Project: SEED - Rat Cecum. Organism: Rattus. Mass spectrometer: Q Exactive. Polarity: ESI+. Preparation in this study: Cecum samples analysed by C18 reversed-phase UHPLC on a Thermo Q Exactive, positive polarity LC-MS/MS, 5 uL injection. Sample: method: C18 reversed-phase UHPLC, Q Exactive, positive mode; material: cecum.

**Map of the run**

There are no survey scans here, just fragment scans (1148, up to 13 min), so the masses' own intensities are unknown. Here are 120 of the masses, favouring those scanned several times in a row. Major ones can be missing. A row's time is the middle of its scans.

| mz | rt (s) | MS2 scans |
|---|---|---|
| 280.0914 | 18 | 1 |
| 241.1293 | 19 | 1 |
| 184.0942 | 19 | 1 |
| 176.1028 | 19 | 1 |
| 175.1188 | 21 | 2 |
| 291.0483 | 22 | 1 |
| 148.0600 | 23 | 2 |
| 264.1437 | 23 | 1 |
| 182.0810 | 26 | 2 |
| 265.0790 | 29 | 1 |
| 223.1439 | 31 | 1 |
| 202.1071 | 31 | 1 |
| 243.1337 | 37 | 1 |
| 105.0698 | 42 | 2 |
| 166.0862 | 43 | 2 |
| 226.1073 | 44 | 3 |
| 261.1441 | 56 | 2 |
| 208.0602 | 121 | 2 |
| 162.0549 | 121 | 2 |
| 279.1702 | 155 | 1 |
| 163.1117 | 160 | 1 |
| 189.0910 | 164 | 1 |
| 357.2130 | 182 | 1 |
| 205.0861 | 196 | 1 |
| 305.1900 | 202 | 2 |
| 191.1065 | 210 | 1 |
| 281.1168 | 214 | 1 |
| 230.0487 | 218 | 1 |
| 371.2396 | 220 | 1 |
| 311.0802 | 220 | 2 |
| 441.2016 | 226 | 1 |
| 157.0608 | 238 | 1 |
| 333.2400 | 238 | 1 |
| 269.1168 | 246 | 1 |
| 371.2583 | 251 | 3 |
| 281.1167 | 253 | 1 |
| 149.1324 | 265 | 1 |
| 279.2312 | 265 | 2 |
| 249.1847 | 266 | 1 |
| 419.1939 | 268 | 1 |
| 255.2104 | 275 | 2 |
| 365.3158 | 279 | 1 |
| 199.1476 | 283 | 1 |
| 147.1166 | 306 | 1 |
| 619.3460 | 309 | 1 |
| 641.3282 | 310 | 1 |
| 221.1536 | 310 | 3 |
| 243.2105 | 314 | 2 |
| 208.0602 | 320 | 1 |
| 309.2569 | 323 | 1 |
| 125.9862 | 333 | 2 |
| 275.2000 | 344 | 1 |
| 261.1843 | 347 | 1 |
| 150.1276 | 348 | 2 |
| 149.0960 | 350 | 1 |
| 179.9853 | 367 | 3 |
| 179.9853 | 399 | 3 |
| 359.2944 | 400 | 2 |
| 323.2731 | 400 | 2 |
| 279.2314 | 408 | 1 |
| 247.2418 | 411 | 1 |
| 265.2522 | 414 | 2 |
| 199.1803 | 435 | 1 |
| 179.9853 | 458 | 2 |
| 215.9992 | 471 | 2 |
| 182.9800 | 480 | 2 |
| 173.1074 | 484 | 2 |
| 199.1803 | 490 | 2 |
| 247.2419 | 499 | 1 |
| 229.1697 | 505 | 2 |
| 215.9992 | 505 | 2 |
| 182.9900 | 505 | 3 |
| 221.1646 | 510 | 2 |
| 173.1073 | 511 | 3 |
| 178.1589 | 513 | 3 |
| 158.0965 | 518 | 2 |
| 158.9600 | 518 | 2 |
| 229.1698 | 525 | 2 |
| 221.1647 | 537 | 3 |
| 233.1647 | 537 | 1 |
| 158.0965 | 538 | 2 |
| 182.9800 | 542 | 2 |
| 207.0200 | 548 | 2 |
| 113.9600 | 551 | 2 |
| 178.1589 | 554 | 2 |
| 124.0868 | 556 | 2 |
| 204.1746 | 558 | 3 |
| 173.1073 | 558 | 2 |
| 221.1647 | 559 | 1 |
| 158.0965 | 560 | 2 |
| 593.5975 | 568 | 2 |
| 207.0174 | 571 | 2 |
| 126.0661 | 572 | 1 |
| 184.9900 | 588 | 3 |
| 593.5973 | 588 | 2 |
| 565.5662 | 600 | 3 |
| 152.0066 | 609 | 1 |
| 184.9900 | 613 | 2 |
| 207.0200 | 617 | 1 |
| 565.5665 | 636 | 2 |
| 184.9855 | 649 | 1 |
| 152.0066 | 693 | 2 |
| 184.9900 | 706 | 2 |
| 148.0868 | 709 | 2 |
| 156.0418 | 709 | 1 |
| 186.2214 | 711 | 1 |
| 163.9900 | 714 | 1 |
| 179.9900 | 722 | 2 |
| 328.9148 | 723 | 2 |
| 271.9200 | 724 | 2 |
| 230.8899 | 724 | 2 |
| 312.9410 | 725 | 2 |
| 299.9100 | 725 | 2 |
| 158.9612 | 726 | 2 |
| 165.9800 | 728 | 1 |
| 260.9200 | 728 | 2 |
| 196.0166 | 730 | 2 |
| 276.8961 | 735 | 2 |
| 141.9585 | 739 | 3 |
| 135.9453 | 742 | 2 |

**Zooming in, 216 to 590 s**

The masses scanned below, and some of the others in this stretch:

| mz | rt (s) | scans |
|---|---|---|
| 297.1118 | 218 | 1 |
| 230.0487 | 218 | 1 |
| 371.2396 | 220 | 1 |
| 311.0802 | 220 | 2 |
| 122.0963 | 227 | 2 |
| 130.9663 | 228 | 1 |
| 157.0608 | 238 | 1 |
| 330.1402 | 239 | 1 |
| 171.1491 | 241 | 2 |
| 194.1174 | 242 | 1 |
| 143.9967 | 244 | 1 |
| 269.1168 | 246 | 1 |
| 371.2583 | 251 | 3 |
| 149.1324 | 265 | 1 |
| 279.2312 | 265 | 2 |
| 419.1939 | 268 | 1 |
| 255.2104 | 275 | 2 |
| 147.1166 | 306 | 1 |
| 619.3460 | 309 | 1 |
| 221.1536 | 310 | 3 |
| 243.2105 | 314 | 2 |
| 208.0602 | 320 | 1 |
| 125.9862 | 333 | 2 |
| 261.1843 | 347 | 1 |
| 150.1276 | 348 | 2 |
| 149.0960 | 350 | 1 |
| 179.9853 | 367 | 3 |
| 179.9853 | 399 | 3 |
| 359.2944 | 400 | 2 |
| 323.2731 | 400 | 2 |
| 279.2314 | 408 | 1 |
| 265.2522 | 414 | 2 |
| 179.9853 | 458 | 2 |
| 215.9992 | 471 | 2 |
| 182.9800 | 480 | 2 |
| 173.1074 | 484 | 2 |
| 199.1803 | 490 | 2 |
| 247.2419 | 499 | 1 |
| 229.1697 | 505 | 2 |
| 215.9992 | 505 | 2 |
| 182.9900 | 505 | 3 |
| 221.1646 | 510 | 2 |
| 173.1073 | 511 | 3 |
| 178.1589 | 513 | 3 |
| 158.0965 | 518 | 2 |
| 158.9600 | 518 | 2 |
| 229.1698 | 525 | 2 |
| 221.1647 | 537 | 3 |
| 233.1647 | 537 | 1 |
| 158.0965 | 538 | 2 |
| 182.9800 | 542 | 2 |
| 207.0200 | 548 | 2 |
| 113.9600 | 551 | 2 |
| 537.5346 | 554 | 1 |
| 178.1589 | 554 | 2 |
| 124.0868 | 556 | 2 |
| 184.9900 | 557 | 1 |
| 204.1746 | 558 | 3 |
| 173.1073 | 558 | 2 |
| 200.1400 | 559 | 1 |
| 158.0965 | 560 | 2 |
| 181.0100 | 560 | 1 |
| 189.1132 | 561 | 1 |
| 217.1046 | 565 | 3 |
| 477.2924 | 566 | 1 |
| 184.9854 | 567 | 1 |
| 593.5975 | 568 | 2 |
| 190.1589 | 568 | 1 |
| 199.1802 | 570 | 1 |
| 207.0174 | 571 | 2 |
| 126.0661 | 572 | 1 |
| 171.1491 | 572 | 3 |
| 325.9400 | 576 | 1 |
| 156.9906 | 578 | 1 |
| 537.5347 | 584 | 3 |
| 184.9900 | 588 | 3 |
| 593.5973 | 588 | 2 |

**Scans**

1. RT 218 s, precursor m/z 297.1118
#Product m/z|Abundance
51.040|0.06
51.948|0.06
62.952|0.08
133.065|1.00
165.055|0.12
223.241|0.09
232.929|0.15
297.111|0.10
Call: Composition C18H17O4+; not identified further. This scan alone may not settle the call. (p = 0.98).
Fragment ions: 297.111 C18H17O4+ (precursor) | 165.055 C9H9O3+ | 133.065 C9H9O+

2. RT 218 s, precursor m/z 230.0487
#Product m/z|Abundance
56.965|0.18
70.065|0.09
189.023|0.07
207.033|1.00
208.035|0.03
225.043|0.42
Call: Reads as siloxane background ion. (p = 0.95)

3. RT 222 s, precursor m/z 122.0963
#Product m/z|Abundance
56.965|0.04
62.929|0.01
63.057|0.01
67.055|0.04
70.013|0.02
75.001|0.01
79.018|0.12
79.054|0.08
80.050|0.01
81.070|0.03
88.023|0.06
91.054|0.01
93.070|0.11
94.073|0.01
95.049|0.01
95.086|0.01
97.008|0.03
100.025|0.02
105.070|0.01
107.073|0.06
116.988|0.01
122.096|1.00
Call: C8H12N+; most likely C8H11N as [M+H]+. No structure assigned. (p = 0.71).
Fragment ions: 122.096 C8H12N+ (precursor) | 107.073 C7H9N+• | 105.070 C8H9+ (loss of NH3) | 95.086 C7H11+ (loss of HCN) | 93.070 C7H9+ (loss of CH3N) | 91.054 C7H7+ (loss of CH5N) | 81.070 C6H9+ (loss of C2H3N) | 80.050 C5H6N+ (loss of C3H6) | 79.054 C6H7+ (loss of C2H5N) | 67.055 C5H7+ (loss of C3H5N)
Ranked candidates for C8H11N [M+H]+: 2,4,6-Trimethylpyridine, Cc1cc(C)nc(C)c1 0.18 | N,N-Dimethylaniline, CN(C)c1ccccc1 0.07 | other 0.75

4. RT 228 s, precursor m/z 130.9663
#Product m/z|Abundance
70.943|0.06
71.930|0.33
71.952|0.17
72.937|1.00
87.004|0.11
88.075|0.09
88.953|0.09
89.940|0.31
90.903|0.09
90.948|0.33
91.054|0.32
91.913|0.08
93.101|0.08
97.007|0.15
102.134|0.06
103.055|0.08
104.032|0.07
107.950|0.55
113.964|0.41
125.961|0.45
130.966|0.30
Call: Reads as inorganic or metal-containing ion. (p = 0.80)

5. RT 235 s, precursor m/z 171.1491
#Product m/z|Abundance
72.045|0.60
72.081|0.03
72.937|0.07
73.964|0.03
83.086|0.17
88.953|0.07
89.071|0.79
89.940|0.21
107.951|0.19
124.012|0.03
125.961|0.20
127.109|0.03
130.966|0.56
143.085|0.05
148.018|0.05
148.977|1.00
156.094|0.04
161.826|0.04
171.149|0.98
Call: Best ion formula, uncertain: C9H19N2O+.

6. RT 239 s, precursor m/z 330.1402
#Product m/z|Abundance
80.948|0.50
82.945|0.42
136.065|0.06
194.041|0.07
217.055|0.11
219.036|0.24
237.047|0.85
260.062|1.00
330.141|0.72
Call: Composition C12H20N5O6+; not identified further. This ion alone may not settle the call.

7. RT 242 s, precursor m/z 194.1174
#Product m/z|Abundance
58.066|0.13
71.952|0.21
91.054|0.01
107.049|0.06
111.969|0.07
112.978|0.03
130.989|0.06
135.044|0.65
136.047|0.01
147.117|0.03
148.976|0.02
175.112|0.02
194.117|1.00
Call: C11H16NO2+; most likely C11H16NO2 as [M]+. No structure assigned. (p = 0.81).
Fragment ions: 194.117 C11H16NO2+ (precursor) | 135.044 C8H7O2+ (loss of C3H9N) | 107.049 C7H7O+ (loss of C4H9NO) | 58.066 C3H8N+
Ranked candidates for C11H16NO2 [M]+: (4-carboxyphenyl)methyl-trimethylazanium, C[N+](C)(C)Cc1ccc(C(=O)O)cc1 0.48 | (3-carboxyphenyl)methyl-trimethylazanium, C[N+](C)(C)Cc1cccc(C(=O)O)c1 0.03 | other 0.49

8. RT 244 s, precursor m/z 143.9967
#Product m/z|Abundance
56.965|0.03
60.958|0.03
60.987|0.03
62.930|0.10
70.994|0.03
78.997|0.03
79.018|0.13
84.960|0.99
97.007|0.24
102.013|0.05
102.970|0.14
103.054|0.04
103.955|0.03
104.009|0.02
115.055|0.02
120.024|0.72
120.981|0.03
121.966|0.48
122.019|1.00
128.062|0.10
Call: Reads as inorganic or metal-containing ion. This scan alone may not settle the call. (p = 0.78)

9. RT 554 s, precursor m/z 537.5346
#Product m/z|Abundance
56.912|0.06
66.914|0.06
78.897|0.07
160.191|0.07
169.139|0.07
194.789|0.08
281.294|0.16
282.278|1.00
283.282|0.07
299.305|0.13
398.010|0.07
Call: C34H69N2O2+; most likely C34H68N2O2 as [M+H]+. No structure assigned. This scan alone may not settle the call. (p = 0.73).
Fragment ions: 299.305 C18H39N2O+ | 282.278 C18H36NO+ | 281.294 C18H37N2+
Ranked candidates for C34H68N2O2 [M+H]+: N-[2-(hexadecanoylamino)ethyl]hexadecanamide, CCCCCCCCCCCCCCCC(=O)NCCNC(=O)CCCCCCCCCCCCCCC 0.46 | 2-hexyl-N-[2-(2-hexyldecanoylamino)ethyl]decanamide, CCCCCCCCC(CCCCCC)C(=O)NCCNC(=O)C(CCCCCC)CCCCCCCC 0.13 | 2-pentyl-N-[2-(2-pentylundecanoylamino)ethyl]undecanamide, CCCCCCCCCC(CCCCC)C(=O)NCCNC(=O)C(CCCCC)CCCCCCCCC 0.03 | other 0.38

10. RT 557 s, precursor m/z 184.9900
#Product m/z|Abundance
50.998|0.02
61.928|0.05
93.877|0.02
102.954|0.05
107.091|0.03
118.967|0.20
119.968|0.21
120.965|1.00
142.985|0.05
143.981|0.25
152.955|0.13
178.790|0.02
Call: Reads as inorganic or metal-containing ion. (p = 0.80)

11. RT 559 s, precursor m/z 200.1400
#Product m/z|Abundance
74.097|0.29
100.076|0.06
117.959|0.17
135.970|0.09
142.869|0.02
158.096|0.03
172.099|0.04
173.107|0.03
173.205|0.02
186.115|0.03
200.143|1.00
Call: By mass alone: 100.076 C5H10NO+, 74.097 C4H12N+.

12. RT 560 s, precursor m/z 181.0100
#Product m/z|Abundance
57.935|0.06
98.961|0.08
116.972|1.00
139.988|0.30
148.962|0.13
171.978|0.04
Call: Reads as inorganic or metal-containing ion. (p = 0.80)

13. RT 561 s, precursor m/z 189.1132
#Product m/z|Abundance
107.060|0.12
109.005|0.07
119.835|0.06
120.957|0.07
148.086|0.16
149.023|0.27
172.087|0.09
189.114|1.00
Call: Composition C10H13N4+; not identified further. This scan alone may not settle the call.

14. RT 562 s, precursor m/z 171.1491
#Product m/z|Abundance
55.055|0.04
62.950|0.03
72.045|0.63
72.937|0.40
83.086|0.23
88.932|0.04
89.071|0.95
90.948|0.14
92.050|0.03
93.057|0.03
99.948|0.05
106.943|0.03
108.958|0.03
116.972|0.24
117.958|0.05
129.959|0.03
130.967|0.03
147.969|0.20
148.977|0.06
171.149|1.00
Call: Tentatively 3-Cyclohexyl-1,1-dimethylurea, CN(C)C(=O)NC1CCCCC1 (C9H18N2O, [M+H]+). (p = 0.59).
Fragment ions: 171.149 C9H19N2O+ (precursor) | 89.071 C3H9N2O+ (loss of C6H10) | 83.086 C6H11+ (loss of C3H8N2O) | 72.045 C3H6NO+ (loss of C6H13N)
Ranked candidates for C9H18N2O [M+H]+: 3-Cyclohexyl-1,1-dimethylurea, CN(C)C(=O)NC1CCCCC1 0.59 | other 0.41

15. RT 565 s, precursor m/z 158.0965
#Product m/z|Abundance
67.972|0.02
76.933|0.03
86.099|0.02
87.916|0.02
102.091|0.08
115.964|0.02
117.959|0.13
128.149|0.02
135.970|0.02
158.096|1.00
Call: Reads as inorganic or metal-containing ion. (p = 0.80)

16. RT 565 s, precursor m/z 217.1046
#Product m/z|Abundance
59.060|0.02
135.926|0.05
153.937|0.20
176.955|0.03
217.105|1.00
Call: Reads as inorganic or metal-containing ion. This scan alone may not settle the call. (p = 0.78)

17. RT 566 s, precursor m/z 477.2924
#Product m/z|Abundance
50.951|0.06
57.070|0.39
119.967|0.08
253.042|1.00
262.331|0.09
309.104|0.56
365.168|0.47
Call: Best ion formula, uncertain: C28H43FO3P+. (p = 0.62).
Fragment ions: 365.168 C20H27FO3P+ | 309.104 C16H19FO3P+ | 57.070 C4H9+
Ranked candidates for C28H42FO3P [M+H]+: CC(C)(C)c1ccc(OP(=O)(F)Oc2ccc(C(C)(C)C)cc2C(C)(C)C)c(C(C)(C)C)c1 0.49 | other 0.51

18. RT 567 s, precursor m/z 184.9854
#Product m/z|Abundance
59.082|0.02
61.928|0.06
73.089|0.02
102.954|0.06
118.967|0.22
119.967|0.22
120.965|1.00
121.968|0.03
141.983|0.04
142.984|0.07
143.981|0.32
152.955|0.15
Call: Reads as inorganic or metal-containing ion. (p = 0.80)

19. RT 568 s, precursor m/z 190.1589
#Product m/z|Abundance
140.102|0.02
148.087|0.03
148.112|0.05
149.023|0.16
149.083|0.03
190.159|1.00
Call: Composition C13H20N+; not identified further. This scan alone may not settle the call.

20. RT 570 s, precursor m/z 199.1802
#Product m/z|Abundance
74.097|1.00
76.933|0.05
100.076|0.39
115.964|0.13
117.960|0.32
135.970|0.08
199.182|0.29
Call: C11H23N2O+; most likely C11H22N2O as [M+H]+. No structure assigned. (p = 0.76).
Fragment ions: 199.182 C11H23N2O+ (precursor) | 100.076 C5H10NO+ (loss of C6H13N) | 74.097 C4H12N+
Ranked candidates for C11H22N2O [M+H]+: 3-cyclohexyl-1,1-diethylurea, CCN(CC)C(=O)NC1CCCCC1 0.49 | other 0.51

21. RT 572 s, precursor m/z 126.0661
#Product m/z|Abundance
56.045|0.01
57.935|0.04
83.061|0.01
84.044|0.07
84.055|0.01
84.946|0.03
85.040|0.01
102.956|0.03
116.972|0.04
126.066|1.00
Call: C5H8N3O+; most likely C5H7N3O as [M+H]+. No structure assigned.

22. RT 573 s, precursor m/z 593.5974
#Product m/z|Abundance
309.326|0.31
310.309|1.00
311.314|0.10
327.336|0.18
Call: [M+H]+ of C38H76N2O2; probably CCCCCCCCCCCCCCCCCC(=O)NCCNC(=O)CCCCCCCCCCCCCCCCC or a near isomer. (p = 0.75). Class: Fatty Acyls.
Fragment ions: 327.336 C20H43N2O+ | 310.309 C20H40NO+ | 309.326 C20H41N2+

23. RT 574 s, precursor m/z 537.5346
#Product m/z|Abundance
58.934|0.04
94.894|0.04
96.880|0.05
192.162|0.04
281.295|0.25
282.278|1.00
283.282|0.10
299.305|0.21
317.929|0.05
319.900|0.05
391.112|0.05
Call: [M+H]+ of C34H68N2O2; a weak lead is N-[2-(hexadecanoylamino)ethyl]hexadecanamide, CCCCCCCCCCCCCCCC(=O)NCCNC(=O)CCCCCCCCCCCCCCC or something close to it. (p = 0.67).
Fragment ions: 299.305 C18H39N2O+ | 282.278 C18H36NO+ | 281.295 C18H37N2+

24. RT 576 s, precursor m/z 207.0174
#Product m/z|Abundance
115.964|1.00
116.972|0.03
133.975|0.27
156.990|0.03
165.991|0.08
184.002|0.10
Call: Reads as inorganic or metal-containing ion. (p = 0.80)

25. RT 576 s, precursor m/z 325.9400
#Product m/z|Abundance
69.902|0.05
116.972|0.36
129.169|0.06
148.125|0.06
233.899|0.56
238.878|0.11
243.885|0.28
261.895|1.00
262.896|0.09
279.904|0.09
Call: Reads as inorganic or metal-containing ion. (p = 0.80)

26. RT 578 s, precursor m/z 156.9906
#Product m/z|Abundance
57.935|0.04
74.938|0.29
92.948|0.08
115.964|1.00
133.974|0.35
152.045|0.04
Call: Reads as inorganic or metal-containing ion. (p = 0.80)

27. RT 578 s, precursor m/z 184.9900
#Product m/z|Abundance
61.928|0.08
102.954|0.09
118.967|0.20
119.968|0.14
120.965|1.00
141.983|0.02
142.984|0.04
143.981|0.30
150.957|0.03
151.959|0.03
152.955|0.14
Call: Reads as inorganic or metal-containing ion. (p = 0.80)

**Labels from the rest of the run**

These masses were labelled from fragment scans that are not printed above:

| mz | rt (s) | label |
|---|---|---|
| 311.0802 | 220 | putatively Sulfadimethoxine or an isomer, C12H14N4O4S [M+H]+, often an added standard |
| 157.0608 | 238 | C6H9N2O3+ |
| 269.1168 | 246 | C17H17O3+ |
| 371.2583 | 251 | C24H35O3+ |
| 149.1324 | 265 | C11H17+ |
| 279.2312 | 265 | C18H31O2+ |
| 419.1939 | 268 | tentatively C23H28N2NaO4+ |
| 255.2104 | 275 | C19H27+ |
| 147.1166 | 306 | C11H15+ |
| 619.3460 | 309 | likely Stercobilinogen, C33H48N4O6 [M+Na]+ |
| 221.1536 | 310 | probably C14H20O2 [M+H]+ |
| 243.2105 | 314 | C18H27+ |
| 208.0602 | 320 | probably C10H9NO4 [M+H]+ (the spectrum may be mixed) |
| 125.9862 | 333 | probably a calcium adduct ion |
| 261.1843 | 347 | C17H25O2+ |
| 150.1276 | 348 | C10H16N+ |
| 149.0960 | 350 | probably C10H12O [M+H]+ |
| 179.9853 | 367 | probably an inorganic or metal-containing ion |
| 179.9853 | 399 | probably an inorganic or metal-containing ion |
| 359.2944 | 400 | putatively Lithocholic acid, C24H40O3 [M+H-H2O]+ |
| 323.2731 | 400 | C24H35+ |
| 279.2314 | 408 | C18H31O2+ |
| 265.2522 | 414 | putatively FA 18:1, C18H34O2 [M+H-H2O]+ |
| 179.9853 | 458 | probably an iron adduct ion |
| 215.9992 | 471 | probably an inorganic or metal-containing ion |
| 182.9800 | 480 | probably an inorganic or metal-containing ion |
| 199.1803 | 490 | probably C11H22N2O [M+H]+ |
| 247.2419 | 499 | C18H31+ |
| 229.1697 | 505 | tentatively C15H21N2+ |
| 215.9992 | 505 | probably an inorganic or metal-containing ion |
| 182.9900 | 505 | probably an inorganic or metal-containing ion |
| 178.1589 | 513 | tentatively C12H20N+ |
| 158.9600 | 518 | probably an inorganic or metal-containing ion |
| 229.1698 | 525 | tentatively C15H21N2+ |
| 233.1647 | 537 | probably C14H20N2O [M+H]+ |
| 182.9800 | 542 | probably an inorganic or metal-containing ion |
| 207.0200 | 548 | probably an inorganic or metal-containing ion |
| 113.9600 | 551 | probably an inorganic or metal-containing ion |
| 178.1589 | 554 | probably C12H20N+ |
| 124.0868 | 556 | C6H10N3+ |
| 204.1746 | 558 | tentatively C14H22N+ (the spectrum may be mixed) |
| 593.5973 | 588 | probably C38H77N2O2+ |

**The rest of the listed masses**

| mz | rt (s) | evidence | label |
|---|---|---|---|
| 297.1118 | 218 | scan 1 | probably C18H17O4+ |
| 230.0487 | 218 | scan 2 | probably a siloxane background ion |
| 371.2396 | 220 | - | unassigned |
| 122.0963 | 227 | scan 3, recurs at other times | probably C8H11N [M+H]+ (perhaps background, or a peak's tail) |
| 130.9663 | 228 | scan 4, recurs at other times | probably an inorganic or metal-containing ion (perhaps background, or a peak's tail) |
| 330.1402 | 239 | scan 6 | probably C12H20N5O6+ |
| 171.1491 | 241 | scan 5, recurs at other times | tentatively C9H19N2O+ (perhaps background, or a peak's tail) |
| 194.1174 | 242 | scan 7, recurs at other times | probably C11H16NO2 [M]+ (perhaps background, or a peak's tail) |
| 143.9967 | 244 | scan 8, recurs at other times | probably an inorganic or metal-containing ion (perhaps background, or a peak's tail) |
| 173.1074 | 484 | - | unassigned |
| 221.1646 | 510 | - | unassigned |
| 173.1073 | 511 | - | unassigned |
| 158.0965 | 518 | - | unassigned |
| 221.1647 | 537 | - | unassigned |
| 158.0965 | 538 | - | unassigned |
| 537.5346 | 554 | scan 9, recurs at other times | probably C34H68N2O2 [M+H]+ (perhaps background, or a peak's tail) |
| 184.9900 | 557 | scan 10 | probably an inorganic or metal-containing ion |
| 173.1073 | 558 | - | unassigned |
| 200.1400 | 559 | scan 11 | unassigned |
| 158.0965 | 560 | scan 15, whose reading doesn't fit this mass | unassigned |
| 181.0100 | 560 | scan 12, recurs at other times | probably an inorganic or metal-containing ion (perhaps background, or a peak's tail) |
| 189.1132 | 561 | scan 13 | probably C10H13N4+ |
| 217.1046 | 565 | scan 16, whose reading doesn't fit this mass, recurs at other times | unassigned (perhaps background, or a peak's tail) |
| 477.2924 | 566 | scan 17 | tentatively C28H43FO3P+ |
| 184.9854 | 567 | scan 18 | probably an inorganic or metal-containing ion |
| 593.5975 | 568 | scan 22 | likely CCCCCCCCCCCCCCCCCC(=O)NCCNC(=O)CCCCCCCCCCCCCCCCC or an isomer, C38H76N2O2 [M+H]+, usually a lab contaminant |
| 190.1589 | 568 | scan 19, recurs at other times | probably C13H20N+ (perhaps background, or a peak's tail) |
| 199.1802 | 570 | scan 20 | probably C11H22N2O [M+H]+ |
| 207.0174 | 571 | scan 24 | probably an inorganic or metal-containing ion |
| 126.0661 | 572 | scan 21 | probably C5H7N3O [M+H]+ |
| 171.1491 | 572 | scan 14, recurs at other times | tentatively 3-Cyclohexyl-1,1-dimethylurea, C9H18N2O [M+H]+ (perhaps background, or a peak's tail) |
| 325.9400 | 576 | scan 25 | probably an inorganic or metal-containing ion |
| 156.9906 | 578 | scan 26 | probably an inorganic or metal-containing ion |
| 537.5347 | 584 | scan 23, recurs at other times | tentatively N-[2-(hexadecanoylamino)ethyl]hexadecanamide or an isomer, C34H68N2O2 [M+H]+, usually a lab contaminant (perhaps background, or a peak's tail) |
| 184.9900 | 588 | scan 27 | probably an inorganic or metal-containing ion |